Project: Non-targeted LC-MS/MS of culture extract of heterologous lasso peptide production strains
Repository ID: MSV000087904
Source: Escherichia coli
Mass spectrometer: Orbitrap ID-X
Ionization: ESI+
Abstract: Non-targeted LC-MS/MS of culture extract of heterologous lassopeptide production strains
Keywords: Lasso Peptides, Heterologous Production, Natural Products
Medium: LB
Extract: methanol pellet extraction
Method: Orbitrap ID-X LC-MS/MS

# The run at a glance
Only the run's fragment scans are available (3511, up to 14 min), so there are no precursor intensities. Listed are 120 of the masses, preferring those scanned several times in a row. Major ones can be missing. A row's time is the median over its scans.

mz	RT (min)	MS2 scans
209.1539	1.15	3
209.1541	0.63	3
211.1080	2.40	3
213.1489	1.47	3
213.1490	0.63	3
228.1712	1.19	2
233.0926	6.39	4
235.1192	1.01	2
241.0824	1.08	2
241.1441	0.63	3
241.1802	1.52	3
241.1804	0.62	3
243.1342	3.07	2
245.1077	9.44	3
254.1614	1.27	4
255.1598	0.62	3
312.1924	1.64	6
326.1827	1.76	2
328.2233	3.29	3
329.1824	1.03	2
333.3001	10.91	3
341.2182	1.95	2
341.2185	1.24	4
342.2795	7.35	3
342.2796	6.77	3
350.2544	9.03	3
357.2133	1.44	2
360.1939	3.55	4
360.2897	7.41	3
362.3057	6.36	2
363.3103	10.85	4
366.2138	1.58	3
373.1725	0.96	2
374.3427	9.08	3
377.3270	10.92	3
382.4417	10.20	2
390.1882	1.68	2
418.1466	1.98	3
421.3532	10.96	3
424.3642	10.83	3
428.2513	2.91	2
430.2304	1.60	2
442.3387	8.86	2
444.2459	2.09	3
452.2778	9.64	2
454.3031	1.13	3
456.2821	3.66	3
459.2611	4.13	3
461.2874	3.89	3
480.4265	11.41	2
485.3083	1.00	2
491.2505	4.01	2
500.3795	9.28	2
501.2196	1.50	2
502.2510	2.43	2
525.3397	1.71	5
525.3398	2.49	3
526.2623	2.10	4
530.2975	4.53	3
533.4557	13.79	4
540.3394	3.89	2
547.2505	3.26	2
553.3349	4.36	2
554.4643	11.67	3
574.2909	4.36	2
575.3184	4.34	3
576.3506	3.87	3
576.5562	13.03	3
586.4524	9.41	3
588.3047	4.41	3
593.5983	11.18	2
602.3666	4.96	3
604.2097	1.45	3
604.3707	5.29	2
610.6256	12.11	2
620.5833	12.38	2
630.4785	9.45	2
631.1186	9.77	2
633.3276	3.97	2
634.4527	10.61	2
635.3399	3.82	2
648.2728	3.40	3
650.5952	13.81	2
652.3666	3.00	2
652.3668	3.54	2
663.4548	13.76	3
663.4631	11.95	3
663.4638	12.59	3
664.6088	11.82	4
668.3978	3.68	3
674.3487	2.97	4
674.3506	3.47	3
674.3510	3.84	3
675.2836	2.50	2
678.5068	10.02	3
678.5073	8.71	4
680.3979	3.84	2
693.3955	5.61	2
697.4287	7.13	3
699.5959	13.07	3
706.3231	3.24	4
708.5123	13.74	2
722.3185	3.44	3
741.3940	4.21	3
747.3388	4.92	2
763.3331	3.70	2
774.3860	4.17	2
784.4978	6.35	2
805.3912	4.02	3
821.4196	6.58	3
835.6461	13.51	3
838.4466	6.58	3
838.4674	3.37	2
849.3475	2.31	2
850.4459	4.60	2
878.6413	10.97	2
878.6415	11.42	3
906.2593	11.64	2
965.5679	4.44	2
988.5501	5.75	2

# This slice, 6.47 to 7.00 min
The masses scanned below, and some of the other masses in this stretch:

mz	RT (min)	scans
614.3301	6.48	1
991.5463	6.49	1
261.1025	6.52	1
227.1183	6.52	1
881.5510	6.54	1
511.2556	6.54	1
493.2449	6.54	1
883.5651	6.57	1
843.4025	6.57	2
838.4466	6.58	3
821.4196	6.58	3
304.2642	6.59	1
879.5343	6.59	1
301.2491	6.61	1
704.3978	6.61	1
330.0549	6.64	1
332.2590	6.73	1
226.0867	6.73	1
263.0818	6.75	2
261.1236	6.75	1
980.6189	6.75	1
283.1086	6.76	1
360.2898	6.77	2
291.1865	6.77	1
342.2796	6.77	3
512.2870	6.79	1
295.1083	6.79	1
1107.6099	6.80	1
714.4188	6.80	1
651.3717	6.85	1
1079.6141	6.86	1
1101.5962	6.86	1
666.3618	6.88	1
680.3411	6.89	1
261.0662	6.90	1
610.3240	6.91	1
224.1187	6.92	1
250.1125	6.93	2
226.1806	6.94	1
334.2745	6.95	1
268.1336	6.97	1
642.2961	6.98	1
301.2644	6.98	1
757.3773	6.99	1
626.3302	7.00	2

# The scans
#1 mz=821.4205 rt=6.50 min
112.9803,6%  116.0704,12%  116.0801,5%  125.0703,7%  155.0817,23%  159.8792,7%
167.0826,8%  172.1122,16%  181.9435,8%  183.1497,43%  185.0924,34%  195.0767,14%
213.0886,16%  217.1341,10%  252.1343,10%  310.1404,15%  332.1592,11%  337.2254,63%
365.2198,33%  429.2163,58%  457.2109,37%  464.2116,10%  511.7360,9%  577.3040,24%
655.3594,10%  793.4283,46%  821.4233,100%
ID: Ion C41H57N8O10+, likely [M+H]+ of C41H56N8O10; structure open. Confidence 0.95.
Peak formulas, by exact mass: m/z 116.0704 C5H10NO2+ | m/z 125.0703 C6H9N2O+ | m/z 155.0817 C7H11N2O2+ | m/z 172.1122 C12H14N+ | m/z 183.1497 C10H19N2O+ | m/z 185.0924 C8H13N2O3+ | m/z 195.0767 C9H11N2O3+ | m/z 213.0886 C10H9N6+ | m/z 217.1341 C13H17N2O+ | m/z 252.1343 C12H18N3O3+ | m/z 365.2198 C19H25N8+ | m/z 429.2163 C27H29N2O3+ | m/z 821.4233 precursor

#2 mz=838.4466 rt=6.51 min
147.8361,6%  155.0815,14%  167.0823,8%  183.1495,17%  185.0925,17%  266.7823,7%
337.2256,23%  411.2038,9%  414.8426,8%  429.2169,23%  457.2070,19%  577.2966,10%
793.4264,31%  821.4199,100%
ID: Elutes with scan 1, and the two masses fit one molecule, C41H56N8O10, as [M+H]+ there and [M+NH4]+ here. That would make the ion C41H60N9O10+.
Peak formulas, by exact mass: m/z 155.0815 C7H11N2O2+ | m/z 167.0823 C8H11N2O2+ | m/z 183.1495 C10H19N2O+ | m/z 185.0925 C8H13N2O3+ | m/z 429.2169 C27H29N2O3+ | m/z 793.4264 C40H57N8O9+ | m/z 821.4199 C41H57N8O10+

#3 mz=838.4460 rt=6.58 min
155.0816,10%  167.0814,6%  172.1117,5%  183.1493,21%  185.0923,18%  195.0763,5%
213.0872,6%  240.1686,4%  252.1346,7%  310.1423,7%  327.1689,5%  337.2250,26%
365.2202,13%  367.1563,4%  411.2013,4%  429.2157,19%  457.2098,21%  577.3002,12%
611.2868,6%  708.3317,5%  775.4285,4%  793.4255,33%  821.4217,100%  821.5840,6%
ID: Appears at about the same time as scan 1, and the two masses fit one molecule, C41H56N8O10, as [M+H]+ there and [M+NH4]+ here. So this ion is probably C41H60N9O10+.
Peak formulas, by exact mass: m/z 155.0816 C7H11N2O2+ | m/z 167.0814 C8H11N2O2+ | m/z 172.1117 C12H14N+ | m/z 183.1493 C10H19N2O+ | m/z 185.0923 C8H13N2O3+ | m/z 195.0763 C9H11N2O3+ | m/z 252.1346 C12H18N3O3+ | m/z 365.2202 C19H25N8+ | m/z 708.3317 C35H46N7O9+ | m/z 793.4255 C40H57N8O9+ | m/z 821.4217 C41H57N8O10+

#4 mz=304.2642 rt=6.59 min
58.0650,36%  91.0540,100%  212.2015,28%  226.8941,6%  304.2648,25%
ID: Ion C20H34NO+, likely [M]+ of C20H34NO; structure open. Confidence 0.95. Likely class: Benzene and substituted derivatives.
Candidates for C20H34NO [M]+, with the chance of each: CC(=O)CCCCCCCCC[N+](C)(C)Cc1ccccc1 (in silico) (0.22) | other (0.78)
Peak formulas, by exact mass: m/z 58.0650 C3H8N+ | m/z 91.0540 C7H7+ | m/z 212.2015 C13H26NO+ | m/z 304.2648 precursor

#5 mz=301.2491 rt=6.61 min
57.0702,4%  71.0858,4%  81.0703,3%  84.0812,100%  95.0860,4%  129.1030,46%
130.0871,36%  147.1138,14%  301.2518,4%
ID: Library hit: Lys-C10:0; C16H32N2O3; [M+H]+; CCCCCCCCCC(=O)NC(CCCCN)C(=O)O. The isomer C10:0 N-Acyl Lysine (CCCCCCCCCC(=O)NCCCCC(N)C(=O)O) fits about as well.
Peak formulas, by exact mass: m/z 57.0702 C4H9+ | m/z 71.0858 C5H11+ | m/z 81.0703 C6H9+ | m/z 84.0812 C5H10N+ | m/z 95.0860 C7H11+ | m/z 129.1030 C6H13N2O+ | m/z 130.0871 C6H12NO2+ | m/z 301.2518 precursor

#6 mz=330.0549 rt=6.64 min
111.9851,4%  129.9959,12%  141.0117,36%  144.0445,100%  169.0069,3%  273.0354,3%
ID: [M+H]+ of C15H11N3O4S, probably Indolokine A3, O=C(O)CNC(=O)c1csc(C(=O)c2c[nH]c3ccccc23)n1. Confidence 0.78. Likely class: Carboxylic acids and derivatives.
Candidates for C15H11N3O4S [M+H]+, with the chance of each: Indolokine A3, O=C(O)CNC(=O)c1csc(C(=O)c2c[nH]c3ccccc23)n1 (0.78) | other (0.22)
Peak formulas, by exact mass: m/z 129.9959 C4H4NO2S+ | m/z 141.0117 C5H5N2OS+ | m/z 144.0445 C9H6NO+ (*C(=O)c1c[nH]c2ccccc12)

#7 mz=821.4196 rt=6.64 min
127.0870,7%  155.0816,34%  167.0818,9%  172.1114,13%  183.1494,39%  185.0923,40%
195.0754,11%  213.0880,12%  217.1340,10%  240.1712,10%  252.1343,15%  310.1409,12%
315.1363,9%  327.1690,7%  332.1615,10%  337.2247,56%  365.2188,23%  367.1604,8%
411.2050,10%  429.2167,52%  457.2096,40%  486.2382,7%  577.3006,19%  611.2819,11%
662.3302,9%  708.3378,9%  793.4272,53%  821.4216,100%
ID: Ion C41H57N8O10+, likely [M+H]+ of C41H56N8O10; structure open. Confidence 0.97.
Peak formulas, by exact mass: m/z 127.0870 C6H11N2O+ | m/z 155.0816 C7H11N2O2+ | m/z 167.0818 C8H11N2O2+ | m/z 172.1114 C12H14N+ | m/z 183.1494 C10H19N2O+ | m/z 185.0923 C8H13N2O3+ | m/z 213.0880 C10H9N6+ | m/z 217.1340 C13H17N2O+ | m/z 240.1712 C12H22N3O2+ | m/z 252.1343 C12H18N3O3+ | m/z 429.2167 C27H29N2O3+ | m/z 486.2382 C29H32N3O4+ | m/z 611.2819 C30H39N6O8+ | m/z 793.4272 C40H57N8O9+ | m/z 821.4216 precursor

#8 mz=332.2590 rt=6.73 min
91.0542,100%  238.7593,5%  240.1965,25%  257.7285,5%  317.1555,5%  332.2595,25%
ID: The ion is C21H34NO2+. Confidence 1.00.
Peak formulas, by exact mass: m/z 91.0542 C7H7+ | m/z 240.1965 C14H26NO2+ | m/z 332.2595 precursor

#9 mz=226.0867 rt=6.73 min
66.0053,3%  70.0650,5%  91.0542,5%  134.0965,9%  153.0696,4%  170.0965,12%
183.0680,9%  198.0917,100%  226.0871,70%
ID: Ion C14H12NO2+, likely [M+H]+ of C14H11NO2; structure open. Confidence 0.87. Likely class: Indoles and derivatives.
Peak formulas, by exact mass: m/z 91.0542 C7H7+ | m/z 170.0965 C12H12N+ | m/z 198.0917 C13H12NO+ | m/z 226.0871 precursor

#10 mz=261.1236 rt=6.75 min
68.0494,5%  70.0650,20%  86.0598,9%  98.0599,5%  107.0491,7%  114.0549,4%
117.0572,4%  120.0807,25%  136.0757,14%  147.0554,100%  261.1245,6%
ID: The ion is C14H17N2O3+. Confidence 1.00.
Peak formulas, by exact mass: m/z 68.0494 C4H6N+ | m/z 70.0650 C4H8N+ | m/z 86.0598 C4H8NO+ | m/z 98.0599 C5H8NO+ | m/z 107.0491 C7H7O+ | m/z 114.0549 C5H8NO2+ | m/z 120.0807 C8H10N+ | m/z 136.0757 C8H10NO+ | m/z 147.0554 C8H7N2O+ | m/z 261.1245 precursor

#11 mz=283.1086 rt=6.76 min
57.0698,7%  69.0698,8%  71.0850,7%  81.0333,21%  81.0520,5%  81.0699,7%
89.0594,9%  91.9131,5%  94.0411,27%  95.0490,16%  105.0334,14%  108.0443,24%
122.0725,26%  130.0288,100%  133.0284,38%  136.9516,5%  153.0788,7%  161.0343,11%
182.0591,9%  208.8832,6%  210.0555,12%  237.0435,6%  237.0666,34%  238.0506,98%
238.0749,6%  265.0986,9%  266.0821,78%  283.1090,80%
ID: Ion C16H15N2O3+, likely [M+H]+ of C16H14N2O3; structure open. Confidence 0.91.
Peak formulas, by exact mass: m/z 57.0698 C4H9+ | m/z 69.0698 C5H9+ | m/z 81.0333 C5H5O+ | m/z 81.0699 C6H9+ | m/z 94.0411 C6H6O+• | m/z 95.0490 C6H7O+ | m/z 105.0334 C7H5O+ | m/z 108.0443 C6H6NO+ | m/z 122.0725 C8H10O+• | m/z 133.0284 C8H5O2+ | m/z 161.0343 C8H5N2O2+ | m/z 182.0591 C12H8NO+ | m/z 210.0555 C13H8NO2+ | m/z 237.0666 C14H9N2O2+ | m/z 238.0506 C14H8NO3+ | m/z 266.0821 C16H12NO3+ | m/z 283.1090 precursor

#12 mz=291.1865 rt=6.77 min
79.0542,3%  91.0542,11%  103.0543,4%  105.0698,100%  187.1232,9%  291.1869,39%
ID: The ion is C20H23N2+. Confidence 0.99.
Candidates for C20H22N2 [M+H]+, with the chance of each: 4-phenyl-1-(2-phenylethyl)piperidine-4-carbonitrile, N#CC1(c2ccccc2)CCN(CCc2ccccc2)CC1 (0.16) | other (0.84)
Peak formulas, by exact mass: m/z 91.0542 C7H7+ | m/z 105.0698 C8H9+ | m/z 187.1232 C12H15N2+ | m/z 291.1869 precursor

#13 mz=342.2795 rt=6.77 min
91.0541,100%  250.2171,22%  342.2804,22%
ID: The ion is C23H36NO+. Confidence 0.99.
Peak formulas, by exact mass: m/z 91.0541 C7H7+ | m/z 250.2171 C16H28NO+ | m/z 342.2804 precursor

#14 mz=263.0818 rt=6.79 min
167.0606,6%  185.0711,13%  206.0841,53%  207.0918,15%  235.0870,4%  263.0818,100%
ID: The ion is C16H11N2O2+. Confidence 0.99.
Peak formulas, by exact mass: m/z 167.0606 C11H7N2+ | m/z 206.0841 C14H10N2+• | m/z 207.0918 C14H11N2+ | m/z 235.0870 C15H11N2O+ | m/z 263.0818 precursor

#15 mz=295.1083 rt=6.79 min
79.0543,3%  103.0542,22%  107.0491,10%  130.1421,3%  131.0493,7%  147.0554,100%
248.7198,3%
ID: Ion C17H15N2O3+, likely [M+H]+ of C17H14N2O3; structure open. Confidence 0.74.
Peak formulas, by exact mass: m/z 103.0542 C8H7+ | m/z 107.0491 C7H7O+ | m/z 131.0493 C9H7O+ | m/z 147.0554 C8H7N2O+

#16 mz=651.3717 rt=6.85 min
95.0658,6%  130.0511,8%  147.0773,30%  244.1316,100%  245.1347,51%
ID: The ion is C31H51N6O9+. A better scan would help confirm this. Confidence 0.93.
Peak formulas, by exact mass: m/z 147.0773 C5H11N2O3+ | m/z 244.1316 C13H16N4O+• | m/z 245.1347 C8H17N6O3+

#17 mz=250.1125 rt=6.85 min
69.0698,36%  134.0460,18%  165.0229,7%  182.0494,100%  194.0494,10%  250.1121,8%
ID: Ion C11H16N5S+, likely [M+H]+ of C11H15N5S; structure open. Confidence 0.95. Likely class: Imidazopyrimidines.
Candidates for C11H15N5S [M+H]+, with the chance of each: N-(3-methylbut-2-enyl)-2-methylsulfanyl-7H-purin-6-amine, CSc1nc(NCC=C(C)C)c2[nH]cnc2n1 (0.34) | other (0.66)
Peak formulas, by exact mass: m/z 69.0698 C5H9+ | m/z 134.0460 C5H4N5+ | m/z 165.0229 C6H5N4S+ | m/z 182.0494 C6H8N5S+ | m/z 194.0494 C7H8N5S+ | m/z 250.1121 precursor

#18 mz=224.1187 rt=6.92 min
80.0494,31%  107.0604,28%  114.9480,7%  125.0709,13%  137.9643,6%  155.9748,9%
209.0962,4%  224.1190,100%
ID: The ion is C14H14N3+. Confidence 0.96.
Peak formulas, by exact mass: m/z 80.0494 C5H6N+ | m/z 107.0604 C6H7N2+ | m/z 224.1190 precursor

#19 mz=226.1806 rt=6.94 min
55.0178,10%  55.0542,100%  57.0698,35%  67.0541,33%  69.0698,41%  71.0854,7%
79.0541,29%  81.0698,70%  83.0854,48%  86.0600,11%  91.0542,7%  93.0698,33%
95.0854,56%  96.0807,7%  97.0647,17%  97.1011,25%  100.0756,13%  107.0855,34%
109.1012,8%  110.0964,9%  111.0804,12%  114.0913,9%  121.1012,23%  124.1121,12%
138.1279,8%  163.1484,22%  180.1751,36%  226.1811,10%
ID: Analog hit: FA 13:1;O2 | [M+H-H2O]+ | delta -0.9840 | +HN -O. 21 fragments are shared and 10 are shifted. Ion formula C13H24NO2+. Probably O replaced by NH (such as acid to amide); the site is not known. The link is tentative.
Peak formulas, by exact mass: m/z 55.0178 C3H3O+ | m/z 55.0542 C4H7+ | m/z 57.0698 C4H9+ | m/z 67.0541 C5H7+ | m/z 69.0698 C5H9+ | m/z 71.0854 C5H11+ | m/z 79.0541 C6H7+ | m/z 81.0698 C6H9+ | m/z 83.0854 C6H11+ | m/z 93.0698 C7H9+ | m/z 95.0854 C7H11+ | m/z 96.0807 C6H10N+ | m/z 97.0647 C6H9O+ | m/z 97.1011 C7H13+ | m/z 100.0756 C5H10NO+ | m/z 107.0855 C8H11+ | m/z 109.1012 C8H13+ | m/z 110.0964 C7H12N+ | m/z 111.0804 C7H11O+ | m/z 114.0913 C6H12NO+ | m/z 121.1012 C9H13+ | m/z 124.1121 C8H14N+ | m/z 138.1279 C9H16N+ | m/z 163.1484 C12H19+ | m/z 180.1751 C12H22N+ | m/z 226.1811 precursor

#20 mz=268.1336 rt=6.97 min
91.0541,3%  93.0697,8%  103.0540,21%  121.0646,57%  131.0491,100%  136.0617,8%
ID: The ion is C17H18NO2+. Confidence 1.00. Likely class: Cinnamic acids and derivatives.
Peak formulas, by exact mass: m/z 93.0697 C7H9+ | m/z 103.0540 C8H7+ | m/z 121.0646 C8H9O+ | m/z 131.0491 C9H7O+

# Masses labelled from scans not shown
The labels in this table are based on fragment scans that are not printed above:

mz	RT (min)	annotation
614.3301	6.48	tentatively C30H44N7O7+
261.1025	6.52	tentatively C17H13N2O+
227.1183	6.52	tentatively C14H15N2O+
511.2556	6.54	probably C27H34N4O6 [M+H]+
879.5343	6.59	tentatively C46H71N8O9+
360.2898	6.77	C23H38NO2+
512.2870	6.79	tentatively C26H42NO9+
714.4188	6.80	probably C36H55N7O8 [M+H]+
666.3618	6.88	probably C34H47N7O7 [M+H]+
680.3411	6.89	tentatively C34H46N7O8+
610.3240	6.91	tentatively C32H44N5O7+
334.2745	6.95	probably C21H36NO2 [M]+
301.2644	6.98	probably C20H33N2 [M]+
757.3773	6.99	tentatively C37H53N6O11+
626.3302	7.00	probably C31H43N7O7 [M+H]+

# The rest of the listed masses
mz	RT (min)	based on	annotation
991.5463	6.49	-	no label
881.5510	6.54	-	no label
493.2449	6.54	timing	probably [M+H-H2O]+ of the molecule that gives 511.2556 (C27H34N4O6)
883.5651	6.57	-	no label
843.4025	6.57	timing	probably [M+Na]+ of the molecule that gives 821.4196 (C41H56N8O10)
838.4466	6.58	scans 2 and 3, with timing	probably [M+NH4]+ of the molecule that gives 821.4196 (C41H56N8O10)
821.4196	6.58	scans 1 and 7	probably C41H56N8O10 [M+H]+
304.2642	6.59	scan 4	probably C20H34NO [M]+
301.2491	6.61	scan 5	putatively Lys-C10:0 or an isomer, C16H32N2O3 [M+H]+
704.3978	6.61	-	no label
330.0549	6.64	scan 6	likely Indolokine A3, C15H11N3O4S [M+H]+
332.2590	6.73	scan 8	C21H34NO2+
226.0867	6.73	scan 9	probably C14H11NO2 [M+H]+
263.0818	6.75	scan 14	C16H11N2O2+
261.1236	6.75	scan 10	C14H17N2O3+
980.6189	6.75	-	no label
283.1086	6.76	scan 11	probably C16H14N2O3 [M+H]+
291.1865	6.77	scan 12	C20H23N2+
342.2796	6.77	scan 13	C23H36NO+
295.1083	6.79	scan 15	probably C17H14N2O3 [M+H]+
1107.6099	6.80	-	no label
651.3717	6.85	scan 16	probably C31H51N6O9+
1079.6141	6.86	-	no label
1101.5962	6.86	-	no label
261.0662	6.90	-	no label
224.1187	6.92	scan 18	C14H14N3+
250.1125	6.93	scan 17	probably C11H15N5S [M+H]+
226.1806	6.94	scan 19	C13H24NO2+
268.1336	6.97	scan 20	C17H18NO2+
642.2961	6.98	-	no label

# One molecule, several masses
- At 6.54 min, 2 masses probably come from one molecule, C27H34N4O6: 511.2556 [M+H]+ and 493.2449 [M+H-H2O]+.
- At 6.58 min, 3 masses probably come from one molecule, C41H56N8O10: 821.4196 [M+H]+, 843.4025 [M+Na]+ and 838.4466 [M+NH4]+.